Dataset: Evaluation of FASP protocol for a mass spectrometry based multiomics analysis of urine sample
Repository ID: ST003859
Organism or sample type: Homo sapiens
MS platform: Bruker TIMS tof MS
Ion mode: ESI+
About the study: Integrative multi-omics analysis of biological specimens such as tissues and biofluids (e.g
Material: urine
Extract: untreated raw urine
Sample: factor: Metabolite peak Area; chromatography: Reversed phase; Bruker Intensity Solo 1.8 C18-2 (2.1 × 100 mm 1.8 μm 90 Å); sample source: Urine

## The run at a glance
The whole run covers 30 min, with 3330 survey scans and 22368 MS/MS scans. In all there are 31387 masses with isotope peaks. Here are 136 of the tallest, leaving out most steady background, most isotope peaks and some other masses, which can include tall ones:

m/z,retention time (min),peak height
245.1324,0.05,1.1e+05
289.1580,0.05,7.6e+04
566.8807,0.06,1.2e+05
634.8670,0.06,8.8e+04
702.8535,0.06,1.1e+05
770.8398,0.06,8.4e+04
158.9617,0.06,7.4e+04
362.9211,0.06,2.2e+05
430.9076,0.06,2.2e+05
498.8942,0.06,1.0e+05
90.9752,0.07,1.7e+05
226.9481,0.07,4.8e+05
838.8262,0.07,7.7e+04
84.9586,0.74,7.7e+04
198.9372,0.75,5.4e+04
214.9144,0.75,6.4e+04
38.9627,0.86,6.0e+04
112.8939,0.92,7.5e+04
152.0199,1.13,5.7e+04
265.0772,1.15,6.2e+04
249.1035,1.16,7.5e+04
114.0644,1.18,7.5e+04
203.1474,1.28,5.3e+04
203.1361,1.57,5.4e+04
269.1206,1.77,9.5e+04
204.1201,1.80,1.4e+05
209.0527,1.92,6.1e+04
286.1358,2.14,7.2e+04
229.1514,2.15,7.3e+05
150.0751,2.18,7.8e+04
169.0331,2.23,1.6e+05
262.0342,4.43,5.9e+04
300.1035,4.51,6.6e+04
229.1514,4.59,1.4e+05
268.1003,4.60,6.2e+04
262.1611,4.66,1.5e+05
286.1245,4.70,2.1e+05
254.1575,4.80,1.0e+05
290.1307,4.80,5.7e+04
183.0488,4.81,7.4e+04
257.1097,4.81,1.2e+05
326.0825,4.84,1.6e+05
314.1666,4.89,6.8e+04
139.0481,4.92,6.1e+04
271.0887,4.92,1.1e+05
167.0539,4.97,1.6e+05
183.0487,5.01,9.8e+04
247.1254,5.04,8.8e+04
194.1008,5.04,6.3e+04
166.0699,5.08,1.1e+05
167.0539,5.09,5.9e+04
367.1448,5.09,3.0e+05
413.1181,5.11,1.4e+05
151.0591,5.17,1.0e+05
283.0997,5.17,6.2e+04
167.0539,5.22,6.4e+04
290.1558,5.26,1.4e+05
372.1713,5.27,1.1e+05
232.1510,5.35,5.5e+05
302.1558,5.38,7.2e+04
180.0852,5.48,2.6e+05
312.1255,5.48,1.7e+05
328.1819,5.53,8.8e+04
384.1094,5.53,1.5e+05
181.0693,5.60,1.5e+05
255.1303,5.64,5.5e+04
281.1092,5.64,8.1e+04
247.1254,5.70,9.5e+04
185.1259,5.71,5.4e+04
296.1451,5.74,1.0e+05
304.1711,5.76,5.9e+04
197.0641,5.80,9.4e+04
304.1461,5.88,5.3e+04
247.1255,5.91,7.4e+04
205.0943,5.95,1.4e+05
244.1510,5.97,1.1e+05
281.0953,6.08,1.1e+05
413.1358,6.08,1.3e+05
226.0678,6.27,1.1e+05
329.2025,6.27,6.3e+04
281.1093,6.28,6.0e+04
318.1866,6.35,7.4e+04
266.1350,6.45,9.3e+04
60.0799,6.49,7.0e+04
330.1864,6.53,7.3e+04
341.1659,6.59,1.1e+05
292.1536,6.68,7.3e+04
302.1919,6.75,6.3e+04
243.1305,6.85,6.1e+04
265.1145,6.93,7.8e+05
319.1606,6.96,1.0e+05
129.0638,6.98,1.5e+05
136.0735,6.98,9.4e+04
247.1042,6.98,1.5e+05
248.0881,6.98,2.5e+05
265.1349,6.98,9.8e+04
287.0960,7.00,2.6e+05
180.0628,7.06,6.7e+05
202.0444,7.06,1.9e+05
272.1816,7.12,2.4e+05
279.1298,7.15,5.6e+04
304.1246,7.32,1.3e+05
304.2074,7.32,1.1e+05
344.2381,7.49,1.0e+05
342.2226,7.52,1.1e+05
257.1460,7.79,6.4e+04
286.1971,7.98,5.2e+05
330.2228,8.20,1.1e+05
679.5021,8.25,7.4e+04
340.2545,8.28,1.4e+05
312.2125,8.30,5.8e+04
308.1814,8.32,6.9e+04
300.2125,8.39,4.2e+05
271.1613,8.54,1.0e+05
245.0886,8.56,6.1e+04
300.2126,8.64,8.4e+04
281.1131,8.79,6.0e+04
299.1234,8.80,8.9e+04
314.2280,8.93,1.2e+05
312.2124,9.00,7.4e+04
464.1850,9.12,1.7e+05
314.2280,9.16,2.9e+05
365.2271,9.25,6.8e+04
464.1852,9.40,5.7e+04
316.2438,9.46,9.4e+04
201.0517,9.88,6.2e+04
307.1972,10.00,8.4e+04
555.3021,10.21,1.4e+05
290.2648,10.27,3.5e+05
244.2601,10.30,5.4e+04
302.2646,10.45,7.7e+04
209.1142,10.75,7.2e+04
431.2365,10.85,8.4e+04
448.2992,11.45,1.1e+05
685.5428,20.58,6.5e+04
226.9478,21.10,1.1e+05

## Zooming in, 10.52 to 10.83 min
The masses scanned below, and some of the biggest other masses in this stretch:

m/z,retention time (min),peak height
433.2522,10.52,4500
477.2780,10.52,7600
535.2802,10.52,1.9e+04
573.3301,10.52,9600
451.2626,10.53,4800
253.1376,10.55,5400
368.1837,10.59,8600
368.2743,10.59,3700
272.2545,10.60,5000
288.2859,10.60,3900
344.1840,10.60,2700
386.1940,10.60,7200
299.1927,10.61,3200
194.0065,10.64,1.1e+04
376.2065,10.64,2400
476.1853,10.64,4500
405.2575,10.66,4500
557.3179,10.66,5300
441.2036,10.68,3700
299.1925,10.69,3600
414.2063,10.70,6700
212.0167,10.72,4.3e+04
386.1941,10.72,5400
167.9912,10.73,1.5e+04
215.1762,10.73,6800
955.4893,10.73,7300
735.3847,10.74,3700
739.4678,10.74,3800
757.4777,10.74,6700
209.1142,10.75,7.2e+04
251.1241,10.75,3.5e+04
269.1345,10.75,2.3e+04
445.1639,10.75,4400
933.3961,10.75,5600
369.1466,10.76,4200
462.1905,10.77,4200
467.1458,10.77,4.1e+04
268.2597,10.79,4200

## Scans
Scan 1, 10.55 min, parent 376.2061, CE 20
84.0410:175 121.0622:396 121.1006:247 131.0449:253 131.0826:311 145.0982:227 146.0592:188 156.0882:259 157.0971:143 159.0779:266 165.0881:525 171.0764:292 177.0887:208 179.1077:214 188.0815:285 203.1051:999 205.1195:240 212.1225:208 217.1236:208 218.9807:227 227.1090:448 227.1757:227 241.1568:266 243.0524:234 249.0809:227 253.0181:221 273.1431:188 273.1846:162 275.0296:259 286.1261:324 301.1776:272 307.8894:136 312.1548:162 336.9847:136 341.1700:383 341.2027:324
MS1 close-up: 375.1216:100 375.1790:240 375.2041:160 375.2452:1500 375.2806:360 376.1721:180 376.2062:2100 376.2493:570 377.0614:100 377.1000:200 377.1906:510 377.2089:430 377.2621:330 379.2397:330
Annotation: Ion formula probably C21H30NO5+. This scan alone may not settle the call.

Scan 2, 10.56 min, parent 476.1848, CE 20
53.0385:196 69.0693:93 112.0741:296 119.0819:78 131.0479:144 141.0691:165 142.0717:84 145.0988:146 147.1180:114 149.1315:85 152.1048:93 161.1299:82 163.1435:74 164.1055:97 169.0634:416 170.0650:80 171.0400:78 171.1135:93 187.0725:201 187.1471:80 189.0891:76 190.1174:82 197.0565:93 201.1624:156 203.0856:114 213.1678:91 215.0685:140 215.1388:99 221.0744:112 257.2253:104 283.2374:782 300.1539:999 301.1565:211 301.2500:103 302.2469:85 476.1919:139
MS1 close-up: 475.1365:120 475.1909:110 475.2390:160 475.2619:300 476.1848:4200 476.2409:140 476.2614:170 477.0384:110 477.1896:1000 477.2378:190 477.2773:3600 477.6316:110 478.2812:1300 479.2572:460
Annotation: Losses from the precursor: C6H8O6 to 300.1539. By mass alone: 69.0693 C5H9+. Formula: undetermined. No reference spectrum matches.

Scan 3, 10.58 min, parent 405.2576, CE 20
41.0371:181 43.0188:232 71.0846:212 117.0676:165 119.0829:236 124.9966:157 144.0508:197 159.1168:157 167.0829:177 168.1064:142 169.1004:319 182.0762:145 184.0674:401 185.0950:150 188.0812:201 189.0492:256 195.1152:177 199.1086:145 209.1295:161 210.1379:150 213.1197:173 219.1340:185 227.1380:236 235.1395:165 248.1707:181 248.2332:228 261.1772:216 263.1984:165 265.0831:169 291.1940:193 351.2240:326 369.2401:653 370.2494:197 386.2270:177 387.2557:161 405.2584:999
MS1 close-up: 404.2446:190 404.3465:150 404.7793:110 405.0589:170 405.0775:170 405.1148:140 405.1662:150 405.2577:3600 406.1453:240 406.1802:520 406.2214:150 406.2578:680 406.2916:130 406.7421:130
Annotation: Ion formula probably C24H37O5+. This scan alone may not settle the call.

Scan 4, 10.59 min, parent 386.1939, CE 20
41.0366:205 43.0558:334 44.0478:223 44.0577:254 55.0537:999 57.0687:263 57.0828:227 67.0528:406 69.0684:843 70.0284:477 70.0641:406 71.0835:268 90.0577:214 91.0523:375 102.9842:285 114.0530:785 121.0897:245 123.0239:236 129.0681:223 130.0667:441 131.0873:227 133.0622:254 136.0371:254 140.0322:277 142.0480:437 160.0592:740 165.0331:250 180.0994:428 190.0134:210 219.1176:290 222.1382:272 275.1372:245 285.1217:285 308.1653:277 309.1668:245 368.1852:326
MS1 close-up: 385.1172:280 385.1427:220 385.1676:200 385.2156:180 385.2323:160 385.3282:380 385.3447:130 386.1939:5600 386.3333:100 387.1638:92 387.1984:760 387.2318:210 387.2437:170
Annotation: Losses from the precursor: H2O to 368.1852. By mass alone: 71.0835 C5H11+, 70.0641 C4H8N+, 70.0284 C3H4NO+, 69.0684 C5H9+, 57.0687 C4H9+, 55.0537 C4H7+, 44.0478 C2H6N+, 43.0558 C3H7+, 41.0366 C3H5+. Ranked ion formulas (unconfirmed): C19H32NO5S+, score 0.30; C17H33NNaO5S+, score 0.11. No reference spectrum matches.

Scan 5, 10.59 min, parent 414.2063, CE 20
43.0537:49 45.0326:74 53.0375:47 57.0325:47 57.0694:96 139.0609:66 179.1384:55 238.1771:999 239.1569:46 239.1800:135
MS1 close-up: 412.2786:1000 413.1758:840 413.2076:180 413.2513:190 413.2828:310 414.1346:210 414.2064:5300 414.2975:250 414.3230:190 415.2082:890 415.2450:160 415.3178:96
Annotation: Losses from the precursor: C6H8O6 to 238.1771. By mass alone: 57.0694 C4H9+, 45.0326 C2H5O+. Formula: undetermined. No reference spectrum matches.

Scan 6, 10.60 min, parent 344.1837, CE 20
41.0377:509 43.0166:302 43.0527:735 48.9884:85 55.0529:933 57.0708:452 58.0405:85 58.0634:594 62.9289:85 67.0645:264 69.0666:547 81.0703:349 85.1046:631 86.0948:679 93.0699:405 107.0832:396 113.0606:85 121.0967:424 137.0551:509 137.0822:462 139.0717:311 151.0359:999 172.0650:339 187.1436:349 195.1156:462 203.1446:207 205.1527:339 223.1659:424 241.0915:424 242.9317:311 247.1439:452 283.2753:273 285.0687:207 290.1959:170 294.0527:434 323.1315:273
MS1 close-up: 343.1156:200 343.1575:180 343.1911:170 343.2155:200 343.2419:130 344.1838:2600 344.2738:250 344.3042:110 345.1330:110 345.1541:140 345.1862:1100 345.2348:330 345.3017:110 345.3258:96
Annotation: By mass alone: 86.0948 C5H12N+, 81.0703 C6H9+, 58.0634 C3H8N+, 57.0708 C4H9+, 55.0529 C4H7+, 43.0527 C3H7+, 43.0166 C2H3O+, 41.0377 C3H5+. Formula: undetermined. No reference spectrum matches.

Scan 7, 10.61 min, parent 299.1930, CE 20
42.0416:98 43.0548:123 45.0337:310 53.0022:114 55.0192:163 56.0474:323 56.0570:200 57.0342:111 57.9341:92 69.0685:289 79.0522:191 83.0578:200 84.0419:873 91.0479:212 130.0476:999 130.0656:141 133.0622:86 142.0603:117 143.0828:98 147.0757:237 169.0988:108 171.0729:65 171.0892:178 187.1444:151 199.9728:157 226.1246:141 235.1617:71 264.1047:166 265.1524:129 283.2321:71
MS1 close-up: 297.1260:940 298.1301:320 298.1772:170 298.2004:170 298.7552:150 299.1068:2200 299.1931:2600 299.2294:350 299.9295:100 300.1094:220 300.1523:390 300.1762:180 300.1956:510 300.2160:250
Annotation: The ion is C15H27N2O4+. This scan alone may not settle the call. The spectrum may be mixed.
Peaks:
  265.1524 C14H21N2O3+
  235.1617 C10H23N2O4+
  187.1444 C9H19N2O2+
  169.0988 C13H13+
  147.0757 C5H11N2O3+
  130.0656 C9H8N+
  130.0476 C5H8NO3+
  91.0479 C2H7N2O2+
  79.0522 C6H7+
  69.0685 C5H9+
  57.0342 C3H5O+
  56.0474 C3H6N+
  55.0192 C3H3O+
  53.0022 C3HO+
  45.0337 C2H5O+
  43.0548 C3H7+

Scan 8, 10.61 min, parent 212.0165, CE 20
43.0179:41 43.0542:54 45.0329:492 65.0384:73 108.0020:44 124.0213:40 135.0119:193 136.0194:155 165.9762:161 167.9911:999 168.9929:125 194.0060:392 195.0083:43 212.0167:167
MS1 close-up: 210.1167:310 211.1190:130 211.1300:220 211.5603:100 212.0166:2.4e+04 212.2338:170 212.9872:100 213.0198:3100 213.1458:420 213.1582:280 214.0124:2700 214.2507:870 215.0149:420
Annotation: Tentatively 2-(1,3-benzothiazol-2-ylsulfanyl)ethanol, OCCSc1nc2ccccc2s1 (C9H9NOS2, [M+H]+). Likely class: Benzothiazoles.
Structure candidates for C9H9NOS2 [M+H]+, most likely first:
  63% 2-(1,3-benzothiazol-2-ylsulfanyl)ethanol, OCCSc1nc2ccccc2s1
  37% none of these
Peaks:
  212.0167 precursor
  194.0060 C9H8NS2+
  167.9911 C7H6NS2+
  165.9762 C7H4NS2+
  136.0194 C7H6NS+
  124.0213 C6H6NS+
  65.0384 C5H5+
  45.0329 C2H5O+
  43.0542 C3H7+
  43.0179 C2H3O+

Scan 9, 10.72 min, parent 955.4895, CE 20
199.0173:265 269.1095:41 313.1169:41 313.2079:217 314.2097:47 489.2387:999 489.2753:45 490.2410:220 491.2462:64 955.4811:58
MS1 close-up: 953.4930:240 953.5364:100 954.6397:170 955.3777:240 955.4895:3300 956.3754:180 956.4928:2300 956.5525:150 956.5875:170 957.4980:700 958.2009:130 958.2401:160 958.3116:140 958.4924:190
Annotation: The ion is C50H76NaO16+. Likely class: Steroids and steroid derivatives.

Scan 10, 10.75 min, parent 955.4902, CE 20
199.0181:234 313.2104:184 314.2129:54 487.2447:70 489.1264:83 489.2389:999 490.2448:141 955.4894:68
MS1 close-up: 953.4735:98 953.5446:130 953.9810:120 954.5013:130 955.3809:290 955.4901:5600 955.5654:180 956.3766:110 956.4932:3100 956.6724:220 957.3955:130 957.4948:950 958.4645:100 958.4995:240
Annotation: The ion is C50H76NaO16+. Likely class: Steroids and steroid derivatives.
Peaks:
  955.4894 precursor
  313.2104 C19H30NaO2+

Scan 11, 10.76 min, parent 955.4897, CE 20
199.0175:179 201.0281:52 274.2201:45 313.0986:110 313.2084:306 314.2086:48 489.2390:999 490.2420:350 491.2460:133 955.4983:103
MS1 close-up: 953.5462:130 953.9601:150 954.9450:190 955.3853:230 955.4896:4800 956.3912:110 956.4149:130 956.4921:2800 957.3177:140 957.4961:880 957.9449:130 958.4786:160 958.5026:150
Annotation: The ion is C50H76NaO16+.

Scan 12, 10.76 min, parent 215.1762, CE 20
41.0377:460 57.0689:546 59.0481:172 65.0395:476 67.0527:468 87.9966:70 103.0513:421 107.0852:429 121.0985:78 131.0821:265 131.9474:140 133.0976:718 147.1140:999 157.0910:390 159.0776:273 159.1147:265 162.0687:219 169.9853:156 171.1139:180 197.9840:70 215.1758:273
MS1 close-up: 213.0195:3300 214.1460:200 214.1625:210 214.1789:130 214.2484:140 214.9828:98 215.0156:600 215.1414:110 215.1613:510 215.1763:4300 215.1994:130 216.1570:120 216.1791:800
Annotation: Ion formula probably C16H23+. May be an in-source fragment. Much of the strong signal is not assigned to this ion.

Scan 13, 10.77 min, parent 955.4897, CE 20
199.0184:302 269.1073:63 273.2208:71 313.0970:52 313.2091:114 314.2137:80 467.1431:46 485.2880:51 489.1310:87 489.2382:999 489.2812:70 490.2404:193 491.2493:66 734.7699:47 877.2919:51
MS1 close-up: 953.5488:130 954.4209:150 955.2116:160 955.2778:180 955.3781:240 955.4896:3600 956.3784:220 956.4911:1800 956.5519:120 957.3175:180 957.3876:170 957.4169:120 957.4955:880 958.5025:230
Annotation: Ion formula probably C50H76NaO16+. This ion alone may not settle the call.
Peaks:
  313.2091 C19H30NaO2+
  273.2208 C19H29O+

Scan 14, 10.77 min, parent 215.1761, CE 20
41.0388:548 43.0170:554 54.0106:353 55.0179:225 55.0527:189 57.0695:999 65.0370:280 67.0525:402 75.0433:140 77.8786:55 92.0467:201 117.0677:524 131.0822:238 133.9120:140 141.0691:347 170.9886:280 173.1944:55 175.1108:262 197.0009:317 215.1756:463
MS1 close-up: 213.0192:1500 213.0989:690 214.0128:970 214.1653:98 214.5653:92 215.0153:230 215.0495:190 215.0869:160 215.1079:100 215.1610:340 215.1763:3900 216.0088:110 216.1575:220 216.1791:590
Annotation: Ion formula probably C16H23+. May be an in-source fragment.

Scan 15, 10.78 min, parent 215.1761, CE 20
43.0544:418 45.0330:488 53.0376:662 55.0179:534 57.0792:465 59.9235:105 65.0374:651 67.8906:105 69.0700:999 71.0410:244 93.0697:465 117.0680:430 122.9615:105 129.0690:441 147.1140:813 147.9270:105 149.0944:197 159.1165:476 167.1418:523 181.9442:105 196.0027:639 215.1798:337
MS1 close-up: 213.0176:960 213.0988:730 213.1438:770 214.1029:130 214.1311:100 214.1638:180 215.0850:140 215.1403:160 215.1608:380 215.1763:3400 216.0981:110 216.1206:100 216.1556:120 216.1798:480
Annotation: Ion formula probably C16H23+. May be an in-source fragment.
Peaks:
  215.1798 precursor
  159.1165 C12H15+
  129.0690 C10H9+
  117.0680 C9H9+
  93.0697 C7H9+
  69.0700 C5H9+
  65.0374 C5H5+
  53.0376 C4H5+
  43.0544 C3H7+

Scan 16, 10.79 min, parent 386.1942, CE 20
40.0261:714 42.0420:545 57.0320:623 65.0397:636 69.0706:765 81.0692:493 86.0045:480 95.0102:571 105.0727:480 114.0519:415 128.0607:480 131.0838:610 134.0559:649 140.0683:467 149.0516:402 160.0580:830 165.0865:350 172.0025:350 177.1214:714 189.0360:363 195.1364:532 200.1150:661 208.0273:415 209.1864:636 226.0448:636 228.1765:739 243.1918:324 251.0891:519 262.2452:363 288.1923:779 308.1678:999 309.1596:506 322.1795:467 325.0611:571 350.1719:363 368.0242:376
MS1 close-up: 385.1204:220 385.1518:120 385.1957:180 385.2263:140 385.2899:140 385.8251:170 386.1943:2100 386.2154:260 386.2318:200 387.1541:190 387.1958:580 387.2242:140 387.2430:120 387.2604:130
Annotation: Losses from the precursor: 2 H2O to 350.1719, CH2O2 + H2O to 322.1795. By mass alone: 69.0706 C5H9+, 65.0397 C5H5+, 57.0320 C3H5O+. Formula: undetermined. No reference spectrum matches.

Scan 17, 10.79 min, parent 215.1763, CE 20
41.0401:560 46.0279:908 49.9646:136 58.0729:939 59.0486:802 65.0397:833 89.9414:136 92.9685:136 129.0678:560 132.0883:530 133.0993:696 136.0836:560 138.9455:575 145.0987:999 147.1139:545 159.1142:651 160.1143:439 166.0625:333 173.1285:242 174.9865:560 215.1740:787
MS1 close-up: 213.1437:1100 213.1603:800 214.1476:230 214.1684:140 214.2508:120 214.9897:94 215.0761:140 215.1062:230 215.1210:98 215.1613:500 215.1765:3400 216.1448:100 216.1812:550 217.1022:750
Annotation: Losses from the precursor: C3H6 to 173.1285, C4H8 to 159.1142, C5H8 to 147.1139. By mass alone: 65.0397 C5H5+, 59.0486 C3H7O+, 41.0401 C3H5+. Formula: undetermined. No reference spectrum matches.

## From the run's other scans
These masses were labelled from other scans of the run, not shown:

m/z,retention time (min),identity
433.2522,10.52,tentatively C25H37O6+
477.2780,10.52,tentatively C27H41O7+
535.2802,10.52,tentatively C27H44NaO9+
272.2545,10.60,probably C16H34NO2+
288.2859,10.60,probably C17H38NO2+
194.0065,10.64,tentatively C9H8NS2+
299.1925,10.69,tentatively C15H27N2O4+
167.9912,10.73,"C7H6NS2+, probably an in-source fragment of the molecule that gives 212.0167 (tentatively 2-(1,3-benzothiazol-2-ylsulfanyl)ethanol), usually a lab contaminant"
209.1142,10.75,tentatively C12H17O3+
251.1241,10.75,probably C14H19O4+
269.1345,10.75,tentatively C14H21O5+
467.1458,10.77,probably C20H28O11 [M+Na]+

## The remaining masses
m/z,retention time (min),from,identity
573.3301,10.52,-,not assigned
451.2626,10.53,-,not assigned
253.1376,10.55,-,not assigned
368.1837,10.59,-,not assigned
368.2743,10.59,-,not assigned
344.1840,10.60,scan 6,not assigned
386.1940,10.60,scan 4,not assigned
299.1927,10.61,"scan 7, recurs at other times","probably C15H27N2O4+ (the spectrum may be mixed) (perhaps background, or a peak's tail)"
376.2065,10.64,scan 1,tentatively C21H30NO5+
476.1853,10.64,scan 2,not assigned
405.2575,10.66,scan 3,tentatively C24H37O5+
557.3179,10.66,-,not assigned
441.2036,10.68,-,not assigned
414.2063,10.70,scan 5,not assigned
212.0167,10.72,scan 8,"tentatively 2-(1,3-benzothiazol-2-ylsulfanyl)ethanol, C9H9NOS2 [M+H]+, usually a lab contaminant"
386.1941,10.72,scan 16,not assigned
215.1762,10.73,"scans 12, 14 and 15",tentatively C16H23+ (the spectrum may be mixed)
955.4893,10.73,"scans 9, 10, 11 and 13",C50H76NaO16+
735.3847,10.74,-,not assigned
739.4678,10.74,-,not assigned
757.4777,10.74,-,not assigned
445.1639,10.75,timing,probably [M+H]+ of the molecule that gives 467.1458 (C20H28O11)
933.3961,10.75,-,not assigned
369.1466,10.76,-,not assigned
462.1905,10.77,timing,probably [M+NH4]+ of the molecule that gives 467.1458 (C20H28O11)
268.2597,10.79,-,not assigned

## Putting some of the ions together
- At 10.72 min, 2 masses probably come from one molecule, tentatively 2-(1,3-benzothiazol-2-ylsulfanyl)ethanol (C9H9NOS2), usually a lab contaminant: 212.0167 [M+H]+ and 167.9912 fragment.
- At 10.77 min, 3 masses probably come from one molecule, C20H28O11: 467.1458 [M+Na]+, 445.1639 [M+H]+ and 462.1905 [M+NH4]+.